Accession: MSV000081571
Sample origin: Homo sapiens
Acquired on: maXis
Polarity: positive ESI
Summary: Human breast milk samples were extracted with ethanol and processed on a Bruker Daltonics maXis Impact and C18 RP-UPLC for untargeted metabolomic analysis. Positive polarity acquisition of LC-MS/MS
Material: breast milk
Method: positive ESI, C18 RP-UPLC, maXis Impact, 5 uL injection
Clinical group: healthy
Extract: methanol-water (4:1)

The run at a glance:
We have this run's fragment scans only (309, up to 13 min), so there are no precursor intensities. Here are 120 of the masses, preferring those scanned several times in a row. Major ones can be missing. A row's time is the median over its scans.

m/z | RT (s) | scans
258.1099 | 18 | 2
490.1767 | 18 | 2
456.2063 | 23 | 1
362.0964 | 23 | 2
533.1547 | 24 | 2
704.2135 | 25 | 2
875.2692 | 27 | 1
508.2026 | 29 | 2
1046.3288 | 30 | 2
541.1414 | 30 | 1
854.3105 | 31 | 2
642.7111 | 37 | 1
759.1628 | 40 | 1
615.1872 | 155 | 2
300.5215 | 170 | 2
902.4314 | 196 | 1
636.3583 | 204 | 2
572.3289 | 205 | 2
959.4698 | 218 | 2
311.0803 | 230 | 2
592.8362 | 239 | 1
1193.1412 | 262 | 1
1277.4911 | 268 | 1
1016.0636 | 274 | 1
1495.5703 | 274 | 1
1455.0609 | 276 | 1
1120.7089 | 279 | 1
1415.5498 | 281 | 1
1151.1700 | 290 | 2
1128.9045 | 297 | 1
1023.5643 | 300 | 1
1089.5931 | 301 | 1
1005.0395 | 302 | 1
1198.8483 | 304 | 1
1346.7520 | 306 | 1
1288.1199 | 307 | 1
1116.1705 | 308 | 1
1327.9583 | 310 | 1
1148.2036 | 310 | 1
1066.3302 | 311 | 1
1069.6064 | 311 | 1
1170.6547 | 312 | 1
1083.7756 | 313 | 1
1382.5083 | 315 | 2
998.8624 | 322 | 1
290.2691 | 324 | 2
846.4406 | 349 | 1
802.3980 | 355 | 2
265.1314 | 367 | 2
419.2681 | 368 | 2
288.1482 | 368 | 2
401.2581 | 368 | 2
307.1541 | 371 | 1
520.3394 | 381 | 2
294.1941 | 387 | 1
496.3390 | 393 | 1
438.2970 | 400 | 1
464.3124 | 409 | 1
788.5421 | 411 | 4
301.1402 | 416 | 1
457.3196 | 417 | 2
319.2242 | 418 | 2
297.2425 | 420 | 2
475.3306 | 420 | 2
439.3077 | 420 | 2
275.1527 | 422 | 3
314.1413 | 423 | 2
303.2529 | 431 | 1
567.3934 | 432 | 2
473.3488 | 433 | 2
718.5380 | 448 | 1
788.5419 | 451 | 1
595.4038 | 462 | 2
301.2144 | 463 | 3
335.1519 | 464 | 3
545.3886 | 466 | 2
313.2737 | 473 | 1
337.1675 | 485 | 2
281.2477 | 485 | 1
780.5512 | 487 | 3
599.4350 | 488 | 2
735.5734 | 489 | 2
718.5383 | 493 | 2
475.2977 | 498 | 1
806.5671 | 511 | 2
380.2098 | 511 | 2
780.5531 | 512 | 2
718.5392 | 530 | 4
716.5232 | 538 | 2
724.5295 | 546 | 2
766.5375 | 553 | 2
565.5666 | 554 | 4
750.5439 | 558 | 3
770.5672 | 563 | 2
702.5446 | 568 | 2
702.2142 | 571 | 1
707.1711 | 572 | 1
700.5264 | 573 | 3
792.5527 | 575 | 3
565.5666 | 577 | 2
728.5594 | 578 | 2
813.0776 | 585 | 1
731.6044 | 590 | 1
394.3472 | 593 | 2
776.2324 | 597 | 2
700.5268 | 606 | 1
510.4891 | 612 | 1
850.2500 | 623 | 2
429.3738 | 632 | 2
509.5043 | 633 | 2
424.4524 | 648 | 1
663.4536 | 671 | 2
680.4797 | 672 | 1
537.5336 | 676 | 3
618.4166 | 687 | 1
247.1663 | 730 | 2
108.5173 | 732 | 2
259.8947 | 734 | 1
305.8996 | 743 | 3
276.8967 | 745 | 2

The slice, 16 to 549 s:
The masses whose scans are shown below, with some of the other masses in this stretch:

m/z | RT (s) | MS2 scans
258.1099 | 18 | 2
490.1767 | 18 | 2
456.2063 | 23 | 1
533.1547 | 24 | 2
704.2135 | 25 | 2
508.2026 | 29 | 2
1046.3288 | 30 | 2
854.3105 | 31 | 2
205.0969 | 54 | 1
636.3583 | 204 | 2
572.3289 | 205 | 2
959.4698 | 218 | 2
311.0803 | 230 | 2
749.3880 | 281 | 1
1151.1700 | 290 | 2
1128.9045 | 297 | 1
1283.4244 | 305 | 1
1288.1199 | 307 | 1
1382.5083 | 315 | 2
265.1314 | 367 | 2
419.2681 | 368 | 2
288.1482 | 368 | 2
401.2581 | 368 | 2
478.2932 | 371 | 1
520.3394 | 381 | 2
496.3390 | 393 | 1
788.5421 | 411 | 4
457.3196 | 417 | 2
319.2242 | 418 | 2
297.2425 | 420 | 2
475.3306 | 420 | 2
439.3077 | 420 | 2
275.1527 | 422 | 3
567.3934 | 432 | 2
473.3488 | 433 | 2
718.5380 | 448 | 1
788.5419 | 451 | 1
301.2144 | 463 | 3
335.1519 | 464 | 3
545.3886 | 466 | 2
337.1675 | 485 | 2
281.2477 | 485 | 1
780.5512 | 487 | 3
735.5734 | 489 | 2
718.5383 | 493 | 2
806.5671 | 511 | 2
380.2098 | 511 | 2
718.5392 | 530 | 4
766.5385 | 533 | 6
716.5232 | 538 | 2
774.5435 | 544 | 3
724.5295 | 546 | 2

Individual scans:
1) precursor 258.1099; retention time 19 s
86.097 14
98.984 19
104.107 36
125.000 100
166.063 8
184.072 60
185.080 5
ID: Putatively Glycero-3-phosphocholine (C8H20NO6P, [M+H]+): C(C[N+](C)(C)C)OP(=O)([O-])OCC(O)CO. Class: Lipids and lipid-like molecules / Glycerophospholipids.
Peaks:
184.072 = C5H15NO4P+ phosphocholine head group
166.063 = C5H13NO3P+ (*P(=O)([O-])OCC[N+](C)(C)C)
125.000 = C2H6O4P+
104.107 = C5H14NO+ choline
98.984 = H4O4P+
86.097 = C5H12N+

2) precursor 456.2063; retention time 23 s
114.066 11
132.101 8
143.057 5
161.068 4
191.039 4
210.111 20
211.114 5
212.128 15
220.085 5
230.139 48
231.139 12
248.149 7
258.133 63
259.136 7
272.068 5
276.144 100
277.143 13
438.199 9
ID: C18H34NO12+; most likely C18H33NO12 as [M+H]+. No structure assigned.
Peaks:
277.143 = C16H21O4+
276.144 = C12H22NO6+
258.133 = C12H20NO5+
248.149 = C11H22NO5+
230.139 = C11H20NO4+
212.128 = C11H18NO3+
132.101 = C6H14NO2+
Chance of each structure for C18H33NO12 [M+H]+:
CC(C)CC(NCC1(O)OCC(O)C(OC2OC(CO)C(O)C(O)C2O)C1O)C(=O)O, p=0.23
CC(C)CC(NCC1(O)OC(CO)C(OC2OC(CO)C(O)C(O)C2O)C1O)C(=O)O, p=0.13
something else, p=0.64

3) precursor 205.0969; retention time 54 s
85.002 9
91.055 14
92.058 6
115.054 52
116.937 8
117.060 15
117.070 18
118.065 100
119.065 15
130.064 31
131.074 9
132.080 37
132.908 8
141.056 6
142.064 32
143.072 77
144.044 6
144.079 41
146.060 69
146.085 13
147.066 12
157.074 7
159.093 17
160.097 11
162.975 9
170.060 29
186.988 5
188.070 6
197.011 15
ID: Level 2: Tryptophan | C11H12N2O2 | [M+H]+ | NC(Cc1c[nH]c2ccccc12)C(=O)O.
Peaks:
188.070 = C11H10NO2+
170.060 = C11H8NO+
146.060 = C9H8NO+
143.072 = C10H9N+•
142.064 = C10H8N+
132.080 = C9H10N+ (*Cc1c[nH]c2ccccc12)
130.064 = C9H8N+ indolylmethyl (quinolinium)
118.065 = C8H8N+ (*c1c[nH]c2ccccc12)
117.070 = C9H9+
115.054 = C9H7+

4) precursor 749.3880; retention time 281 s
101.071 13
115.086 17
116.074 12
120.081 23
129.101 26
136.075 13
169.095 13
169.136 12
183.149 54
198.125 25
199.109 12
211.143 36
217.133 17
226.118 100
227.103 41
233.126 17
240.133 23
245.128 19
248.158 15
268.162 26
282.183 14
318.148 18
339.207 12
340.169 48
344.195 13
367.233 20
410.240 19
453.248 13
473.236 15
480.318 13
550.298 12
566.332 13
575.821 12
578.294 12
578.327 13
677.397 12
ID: Fragments with one fitting formula: 120.081 C8H10N+, 115.086 C5H11N2O+, 101.071 C4H9N2O+. Commonly read as 120.081 (phenylalanine immonium), though other structures fit. No confident formula. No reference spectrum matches.

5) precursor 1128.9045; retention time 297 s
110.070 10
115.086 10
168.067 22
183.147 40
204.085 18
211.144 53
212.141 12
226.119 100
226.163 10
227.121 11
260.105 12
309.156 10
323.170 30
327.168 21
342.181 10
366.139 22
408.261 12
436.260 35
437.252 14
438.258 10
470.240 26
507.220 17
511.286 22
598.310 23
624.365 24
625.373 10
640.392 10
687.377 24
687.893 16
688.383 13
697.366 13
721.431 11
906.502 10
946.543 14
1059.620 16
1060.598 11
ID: Fragments with one fitting formula: 115.086 C5H11N2O+, 110.070 C5H8N3+. No confident formula. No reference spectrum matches.

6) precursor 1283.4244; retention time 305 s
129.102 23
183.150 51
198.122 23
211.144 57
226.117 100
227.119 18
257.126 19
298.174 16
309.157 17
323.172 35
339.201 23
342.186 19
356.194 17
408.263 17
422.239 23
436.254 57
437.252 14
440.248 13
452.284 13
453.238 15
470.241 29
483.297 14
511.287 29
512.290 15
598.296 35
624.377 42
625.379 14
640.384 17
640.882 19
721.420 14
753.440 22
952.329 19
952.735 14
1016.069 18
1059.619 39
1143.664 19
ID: Fragments with one fitting formula: 129.102 C6H13N2O+. No confident formula. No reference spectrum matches.

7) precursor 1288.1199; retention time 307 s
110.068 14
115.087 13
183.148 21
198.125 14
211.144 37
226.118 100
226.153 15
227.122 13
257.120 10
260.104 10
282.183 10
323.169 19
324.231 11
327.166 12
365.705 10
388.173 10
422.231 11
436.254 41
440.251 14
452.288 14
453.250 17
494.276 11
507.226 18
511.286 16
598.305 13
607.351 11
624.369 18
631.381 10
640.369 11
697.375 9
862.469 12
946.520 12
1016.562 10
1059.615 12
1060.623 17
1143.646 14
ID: Fragments with one fitting formula: 115.087 C5H11N2O+. No confident formula. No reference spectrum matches.

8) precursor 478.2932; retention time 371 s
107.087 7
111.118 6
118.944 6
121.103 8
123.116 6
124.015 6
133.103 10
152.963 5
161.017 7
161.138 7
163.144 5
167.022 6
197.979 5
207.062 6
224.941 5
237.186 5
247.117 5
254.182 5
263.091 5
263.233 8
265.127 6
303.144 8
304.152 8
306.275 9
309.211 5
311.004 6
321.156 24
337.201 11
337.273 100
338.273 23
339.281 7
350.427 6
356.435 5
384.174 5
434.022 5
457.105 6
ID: lysophosphatidylethanolamine; LPE 18:2; C23H44NO7P; [M+H]+.
Peaks:
337.273 = C21H37O3+
304.152 = C10H27NO7P+
237.186 = C15H25O2+
197.979 = C3H5NO7P+
124.015 = C2H7NO3P+
123.116 = C9H15+

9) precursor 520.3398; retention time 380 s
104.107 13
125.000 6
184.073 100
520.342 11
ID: [M+H]+ of LPC 18:2, C26H50NO7P (rule-based lipid annotation).
Peaks:
520.342 = precursor
184.073 = C5H15NO4P+
125.000 = C2H6O4P+
104.107 = C5H14NO+

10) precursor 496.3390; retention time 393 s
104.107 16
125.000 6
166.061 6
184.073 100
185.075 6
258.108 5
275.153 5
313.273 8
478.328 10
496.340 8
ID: Lipid: LPC 16:0 (C24H50NO7P, [M+H]+).
Peaks:
496.340 = precursor
478.328 = C24H49NO6P+
313.273 = C19H37O3+
258.108 = C8H21NO6P+
184.073 = C5H15NO4P+
125.000 = C2H6O4P+
104.107 = C5H14NO+

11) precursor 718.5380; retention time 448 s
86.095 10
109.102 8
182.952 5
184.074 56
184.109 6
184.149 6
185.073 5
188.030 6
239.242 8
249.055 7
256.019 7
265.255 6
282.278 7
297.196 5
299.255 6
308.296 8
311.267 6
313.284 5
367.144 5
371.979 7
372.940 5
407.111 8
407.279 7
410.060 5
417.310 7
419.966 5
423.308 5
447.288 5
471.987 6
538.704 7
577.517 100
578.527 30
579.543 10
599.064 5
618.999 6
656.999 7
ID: Ion formula C39H77NO8P+; adduct and structure open. Class: Glycerophospholipids.
Peaks:
578.527 = C33H73NO4P+
577.517 = C37H69O4+
447.288 = C23H44O6P+
423.308 = C25H43O5+
282.278 = C18H36NO+
184.109 = C6H19NO3P+
109.102 = C8H13+

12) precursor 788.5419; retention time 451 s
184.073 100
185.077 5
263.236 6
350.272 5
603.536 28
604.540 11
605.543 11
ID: C42H79NO10P+; most likely C42H78NO10P as [M+H]+. No structure assigned. Class: Glycerophospholipids.
Peaks:
603.536 = C39H71O4+
263.236 = C18H31O+
184.073 = C5H15NO4P+

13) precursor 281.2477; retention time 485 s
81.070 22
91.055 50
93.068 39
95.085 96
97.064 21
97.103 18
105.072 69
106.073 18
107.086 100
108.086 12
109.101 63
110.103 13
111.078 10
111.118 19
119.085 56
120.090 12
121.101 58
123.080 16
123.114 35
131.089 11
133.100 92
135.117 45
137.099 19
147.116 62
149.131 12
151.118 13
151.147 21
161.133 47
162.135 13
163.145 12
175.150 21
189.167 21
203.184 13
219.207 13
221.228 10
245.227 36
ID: Ion formula C18H33O2+; adduct and structure open. Class: Fatty Acyls.
Peaks:
149.131 = C11H17+
147.116 = C11H15+
135.117 = C10H15+
133.100 = C10H13+
123.080 = C8H11O+
121.101 = C9H13+
119.085 = C9H11+
109.101 = C8H13+
107.086 = C8H11+
97.064 = C6H9O+
95.085 = C7H11+
81.070 = C6H9+

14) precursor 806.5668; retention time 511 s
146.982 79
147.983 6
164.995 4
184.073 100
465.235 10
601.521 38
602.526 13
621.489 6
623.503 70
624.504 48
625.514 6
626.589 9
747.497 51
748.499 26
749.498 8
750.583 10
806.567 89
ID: C46H81NO8P+; most likely C46H80NO8P as [M+H]+. No structure assigned.
Peaks:
806.567 = precursor
748.499 = C43H73O8P+•
747.497 = C43H72O8P+
625.514 = C34H74O7P+
623.503 = C41H67O4+
184.073 = C5H15NO4P+
164.995 = C4H6O5P+

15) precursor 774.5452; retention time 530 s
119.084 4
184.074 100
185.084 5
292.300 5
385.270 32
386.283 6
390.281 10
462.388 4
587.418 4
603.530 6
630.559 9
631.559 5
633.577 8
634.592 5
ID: Tentative composition C45H77NO7P+. Class: Glycerophospholipids.
Peaks:
634.592 = C44H76NO+
630.559 = C44H72NO+
386.283 = C28H36N+
385.270 = C18H42O6P+
292.300 = C20H38N+
184.074 = C5H15NO4P+

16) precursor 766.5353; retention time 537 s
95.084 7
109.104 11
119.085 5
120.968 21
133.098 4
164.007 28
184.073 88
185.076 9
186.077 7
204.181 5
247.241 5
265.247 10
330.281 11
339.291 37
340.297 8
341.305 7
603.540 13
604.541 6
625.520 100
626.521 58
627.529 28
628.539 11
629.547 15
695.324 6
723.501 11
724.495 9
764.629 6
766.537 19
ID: Ion formula C43H77NO8P+; adduct and structure open. Class: Glycerophospholipids.
Peaks:
766.537 = precursor
629.547 = C41H73O4+
625.520 = C41H69O4+
341.305 = C21H41O3+
339.291 = C24H37N+•
247.241 = C18H31+
184.073 = C5H15NO4P+
120.968 = C2H2O4P+
119.085 = C9H11+

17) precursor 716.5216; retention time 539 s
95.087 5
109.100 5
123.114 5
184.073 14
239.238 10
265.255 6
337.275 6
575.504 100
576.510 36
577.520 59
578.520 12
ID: Ion formula C39H75NO8P+; adduct and structure open. Class: Glycerophospholipids.
Peaks:
577.520 = C37H69O4+
575.504 = C37H67O4+
184.073 = C5H15NO4P+

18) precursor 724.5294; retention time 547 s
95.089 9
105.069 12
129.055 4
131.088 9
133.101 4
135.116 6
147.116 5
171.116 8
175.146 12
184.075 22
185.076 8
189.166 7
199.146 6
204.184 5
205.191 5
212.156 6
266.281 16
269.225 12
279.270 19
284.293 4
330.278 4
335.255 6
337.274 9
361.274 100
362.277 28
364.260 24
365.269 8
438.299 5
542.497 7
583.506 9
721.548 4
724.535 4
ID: Ion formula C41H75NO7P+; adduct and structure open.
Peaks:
583.506 = C39H67O3+
438.299 = C21H45NO6P+
365.269 = C22H37O4+
364.260 = C18H39NO4P+
361.274 = C23H37O3+
337.274 = C21H37O3+
330.278 = C22H36NO+
284.293 = C18H38NO+
269.225 = C20H29+
184.075 = C12H10NO+
171.116 = C13H15+
147.116 = C11H15+
135.116 = C10H15+
133.101 = C10H13+
105.069 = C8H9+

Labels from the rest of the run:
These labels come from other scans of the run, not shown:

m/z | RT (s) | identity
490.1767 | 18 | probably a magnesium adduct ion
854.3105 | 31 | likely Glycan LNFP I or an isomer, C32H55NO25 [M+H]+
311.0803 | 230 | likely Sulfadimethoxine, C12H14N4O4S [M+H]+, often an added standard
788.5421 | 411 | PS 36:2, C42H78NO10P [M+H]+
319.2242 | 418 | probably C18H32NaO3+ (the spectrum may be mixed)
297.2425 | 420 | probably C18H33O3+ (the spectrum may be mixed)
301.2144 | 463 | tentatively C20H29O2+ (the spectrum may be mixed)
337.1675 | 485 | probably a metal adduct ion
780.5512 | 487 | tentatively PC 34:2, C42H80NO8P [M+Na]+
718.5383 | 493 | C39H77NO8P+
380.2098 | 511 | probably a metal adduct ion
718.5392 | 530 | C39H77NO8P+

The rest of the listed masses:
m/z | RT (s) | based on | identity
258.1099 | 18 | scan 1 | putatively Glycero-3-phosphocholine, C8H20NO6P [M+H]+
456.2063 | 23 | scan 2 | probably C18H33NO12 [M+H]+
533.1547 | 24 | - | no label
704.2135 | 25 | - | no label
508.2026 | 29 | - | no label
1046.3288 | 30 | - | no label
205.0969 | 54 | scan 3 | putatively Tryptophan, C11H12N2O2 [M+H]+
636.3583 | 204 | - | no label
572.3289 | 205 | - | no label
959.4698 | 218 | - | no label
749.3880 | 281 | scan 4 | no label
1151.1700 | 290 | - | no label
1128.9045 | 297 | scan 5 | no label
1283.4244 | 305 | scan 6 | no label
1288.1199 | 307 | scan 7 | no label
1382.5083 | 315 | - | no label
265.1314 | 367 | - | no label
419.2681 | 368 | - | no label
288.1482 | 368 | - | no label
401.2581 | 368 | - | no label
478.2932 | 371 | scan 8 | LPE 18:2, C23H44NO7P [M+H]+
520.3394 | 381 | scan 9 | LPC 18:2, C26H50NO7P [M+H]+
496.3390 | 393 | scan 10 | LPC 16:0, C24H50NO7P [M+H]+
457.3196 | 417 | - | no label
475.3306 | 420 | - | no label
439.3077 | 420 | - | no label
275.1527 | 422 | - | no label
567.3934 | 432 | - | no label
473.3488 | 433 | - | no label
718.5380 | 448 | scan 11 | C39H77NO8P+
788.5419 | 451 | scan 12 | probably C42H78NO10P [M+H]+
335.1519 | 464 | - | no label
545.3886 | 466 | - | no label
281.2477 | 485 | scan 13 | C18H33O2+
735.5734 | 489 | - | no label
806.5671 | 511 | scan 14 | probably C46H80NO8P [M+H]+
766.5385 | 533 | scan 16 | C43H77NO8P+
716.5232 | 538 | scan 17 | C39H75NO8P+
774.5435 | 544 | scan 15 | tentatively C45H77NO7P+
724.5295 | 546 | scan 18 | C41H75NO7P+